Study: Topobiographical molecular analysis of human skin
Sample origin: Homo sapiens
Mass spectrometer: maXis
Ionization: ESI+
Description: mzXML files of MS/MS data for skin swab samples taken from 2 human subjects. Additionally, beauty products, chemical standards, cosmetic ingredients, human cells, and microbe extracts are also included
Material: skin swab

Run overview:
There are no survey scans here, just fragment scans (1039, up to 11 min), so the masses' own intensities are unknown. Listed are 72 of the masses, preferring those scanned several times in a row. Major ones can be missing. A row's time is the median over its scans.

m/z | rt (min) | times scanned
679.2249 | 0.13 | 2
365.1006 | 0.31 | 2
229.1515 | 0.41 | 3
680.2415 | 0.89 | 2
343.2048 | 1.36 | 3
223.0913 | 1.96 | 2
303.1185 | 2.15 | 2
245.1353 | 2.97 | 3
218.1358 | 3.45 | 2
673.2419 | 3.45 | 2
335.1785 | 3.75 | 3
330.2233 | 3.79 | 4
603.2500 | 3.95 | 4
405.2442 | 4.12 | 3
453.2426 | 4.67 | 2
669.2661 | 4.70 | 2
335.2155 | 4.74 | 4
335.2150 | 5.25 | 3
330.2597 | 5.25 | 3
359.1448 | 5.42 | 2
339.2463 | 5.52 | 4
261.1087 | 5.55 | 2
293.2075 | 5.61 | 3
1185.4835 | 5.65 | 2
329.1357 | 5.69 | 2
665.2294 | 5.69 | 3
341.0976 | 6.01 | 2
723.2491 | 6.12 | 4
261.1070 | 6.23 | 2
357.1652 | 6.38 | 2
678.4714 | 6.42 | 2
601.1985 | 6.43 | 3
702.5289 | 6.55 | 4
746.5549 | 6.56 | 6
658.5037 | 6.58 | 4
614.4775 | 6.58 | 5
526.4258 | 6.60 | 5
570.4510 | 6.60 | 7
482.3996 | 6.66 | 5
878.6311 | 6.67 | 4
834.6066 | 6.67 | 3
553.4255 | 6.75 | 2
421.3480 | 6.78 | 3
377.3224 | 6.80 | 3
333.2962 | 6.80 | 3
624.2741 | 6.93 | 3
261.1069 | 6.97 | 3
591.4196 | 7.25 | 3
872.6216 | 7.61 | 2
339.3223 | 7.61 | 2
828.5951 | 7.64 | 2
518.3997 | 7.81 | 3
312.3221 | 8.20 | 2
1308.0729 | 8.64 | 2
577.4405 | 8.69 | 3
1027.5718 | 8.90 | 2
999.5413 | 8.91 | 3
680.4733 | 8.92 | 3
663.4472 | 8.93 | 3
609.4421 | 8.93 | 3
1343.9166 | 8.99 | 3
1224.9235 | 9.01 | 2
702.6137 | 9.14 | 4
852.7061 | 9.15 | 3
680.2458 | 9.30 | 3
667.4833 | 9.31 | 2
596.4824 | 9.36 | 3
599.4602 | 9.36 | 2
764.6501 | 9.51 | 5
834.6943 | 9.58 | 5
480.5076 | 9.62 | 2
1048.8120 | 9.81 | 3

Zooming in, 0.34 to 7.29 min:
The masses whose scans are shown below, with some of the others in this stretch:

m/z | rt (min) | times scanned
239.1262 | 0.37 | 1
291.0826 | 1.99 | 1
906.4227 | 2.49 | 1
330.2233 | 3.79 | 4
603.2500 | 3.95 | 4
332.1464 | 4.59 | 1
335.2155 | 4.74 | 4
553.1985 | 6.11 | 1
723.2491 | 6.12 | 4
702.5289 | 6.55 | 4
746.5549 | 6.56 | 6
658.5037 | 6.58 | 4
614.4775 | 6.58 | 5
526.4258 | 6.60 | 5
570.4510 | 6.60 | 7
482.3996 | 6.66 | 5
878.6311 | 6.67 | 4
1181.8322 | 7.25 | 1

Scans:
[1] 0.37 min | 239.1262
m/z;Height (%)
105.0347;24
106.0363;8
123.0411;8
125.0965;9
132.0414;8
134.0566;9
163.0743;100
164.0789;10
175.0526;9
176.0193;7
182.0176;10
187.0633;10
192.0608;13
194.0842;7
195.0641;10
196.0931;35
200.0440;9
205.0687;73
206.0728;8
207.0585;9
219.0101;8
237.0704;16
Tentative composition C13H19O4+. This scan alone may not settle the call.

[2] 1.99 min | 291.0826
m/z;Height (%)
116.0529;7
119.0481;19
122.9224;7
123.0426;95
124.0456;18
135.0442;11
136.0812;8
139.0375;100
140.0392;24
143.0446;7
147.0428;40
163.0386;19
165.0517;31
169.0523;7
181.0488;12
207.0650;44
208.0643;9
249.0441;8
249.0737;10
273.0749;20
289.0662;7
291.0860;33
Tentatively epicatechin, Oc1cc(O)c2c(c1)OC(c1ccc(O)c(O)c1)C(O)C2 or a related isomer (C15H14O6, [M+H]+).
Annotated peaks:
- m/z 291.0860 C15H15O6+ (precursor)
- m/z 273.0749 C15H13O5+
- m/z 249.0737 C13H13O5+
- m/z 207.0650 C11H11O4+
- m/z 181.0488 C9H9O4+
- m/z 163.0386 C9H7O3+
- m/z 147.0428 C9H7O2+
- m/z 139.0375 C7H7O3+
- m/z 135.0442 C8H7O2+
- m/z 123.0426 C7H7O2+
- m/z 119.0481 C8H7O+
Possible structures for C15H14O6 [M+H]+ (probability):
- epicatechin, Oc1cc(O)c2c(c1)OC(c1ccc(O)c(O)c1)C(O)C2 (35%)
- 2-(2,3-dihydroxyphenyl)-3,4-dihydro-2H-chromene-3,5,7-triol, Oc1cc(O)c2c(c1)OC(c1cccc(O)c1O)C(O)C2 (4%)
- something else (61%)

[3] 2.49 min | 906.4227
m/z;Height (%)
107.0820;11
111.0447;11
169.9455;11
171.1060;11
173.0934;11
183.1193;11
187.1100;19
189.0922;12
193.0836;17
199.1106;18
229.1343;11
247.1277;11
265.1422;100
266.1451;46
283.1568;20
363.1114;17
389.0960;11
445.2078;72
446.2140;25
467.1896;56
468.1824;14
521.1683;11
Tentative composition C42H68NO20+. Another ion of the same compound would help confirm this.
Annotated peaks:
- m/z 521.1683 C18H33O17+
- m/z 265.1422 C15H21O4+
- m/z 199.1106 C14H15O+
- m/z 193.0836 C11H13O3+
- m/z 189.0922 C12H13O2+
- m/z 187.1100 C13H15O+
- m/z 173.0934 C12H13O+
- m/z 111.0447 C6H7O2+

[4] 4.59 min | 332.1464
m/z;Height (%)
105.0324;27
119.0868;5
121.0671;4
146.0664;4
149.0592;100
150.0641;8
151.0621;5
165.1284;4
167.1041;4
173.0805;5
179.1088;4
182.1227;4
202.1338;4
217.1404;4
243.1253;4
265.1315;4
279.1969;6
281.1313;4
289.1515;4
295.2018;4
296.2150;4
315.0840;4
Tentative composition C18H22NO5+. This scan alone may not settle the call.
Annotated peaks:
- m/z 173.0805 C8H13O4+
- m/z 167.1041 C10H15O2+
- m/z 149.0592 C9H9O2+
- m/z 105.0324 C7H5O+
Possible structures for C18H18O5 [M+NH4]+ (probability):
- Diethylene glycol dibenzoate, O=C(OCCOCCOC(=O)c1ccccc1)c1ccccc1 (14%)
- something else (86%)

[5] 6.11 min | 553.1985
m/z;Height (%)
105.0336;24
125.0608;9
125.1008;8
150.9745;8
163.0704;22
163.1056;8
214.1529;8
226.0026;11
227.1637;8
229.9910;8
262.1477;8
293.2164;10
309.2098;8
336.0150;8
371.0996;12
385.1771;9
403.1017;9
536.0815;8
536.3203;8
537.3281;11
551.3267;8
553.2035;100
Tentative composition C30H31O10+. What was isolated is the M+2 isotope of that ion.

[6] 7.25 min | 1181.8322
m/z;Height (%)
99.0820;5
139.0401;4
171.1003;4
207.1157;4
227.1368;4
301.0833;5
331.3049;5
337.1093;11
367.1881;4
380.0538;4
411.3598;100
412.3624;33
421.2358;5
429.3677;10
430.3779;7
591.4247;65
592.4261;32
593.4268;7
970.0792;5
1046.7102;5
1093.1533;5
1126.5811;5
Tentative composition C70H117O14+. Another ion of the same compound would help confirm this. Much of the strong signal is not assigned to this ion.

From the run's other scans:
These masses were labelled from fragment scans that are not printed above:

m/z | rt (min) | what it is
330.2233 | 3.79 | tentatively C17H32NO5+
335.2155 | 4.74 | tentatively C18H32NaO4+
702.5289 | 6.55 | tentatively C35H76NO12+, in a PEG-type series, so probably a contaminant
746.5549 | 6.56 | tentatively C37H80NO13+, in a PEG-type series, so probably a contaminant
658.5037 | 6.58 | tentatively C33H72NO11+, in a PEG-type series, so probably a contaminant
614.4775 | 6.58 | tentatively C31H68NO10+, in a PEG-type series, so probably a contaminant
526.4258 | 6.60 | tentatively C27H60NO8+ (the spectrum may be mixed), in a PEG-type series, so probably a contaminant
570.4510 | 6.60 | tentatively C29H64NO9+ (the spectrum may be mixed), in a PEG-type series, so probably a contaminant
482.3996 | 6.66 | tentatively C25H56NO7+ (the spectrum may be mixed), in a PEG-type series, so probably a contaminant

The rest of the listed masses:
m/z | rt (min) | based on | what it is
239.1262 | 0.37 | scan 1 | tentatively C13H19O4+
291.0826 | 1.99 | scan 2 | tentatively epicatechin or an isomer, C15H14O6 [M+H]+
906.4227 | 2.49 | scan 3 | tentatively C42H68NO20+
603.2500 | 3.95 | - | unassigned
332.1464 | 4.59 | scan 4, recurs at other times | tentatively C18H22NO5+ (perhaps background, or a peak's tail)
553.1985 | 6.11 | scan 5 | perhaps an isotope peak of C30H31O10+
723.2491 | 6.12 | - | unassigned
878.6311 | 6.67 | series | likely an ethoxylated polymer, in a series with steps of C2H4O
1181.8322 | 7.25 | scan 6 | tentatively C70H117O14+ (the spectrum may be mixed)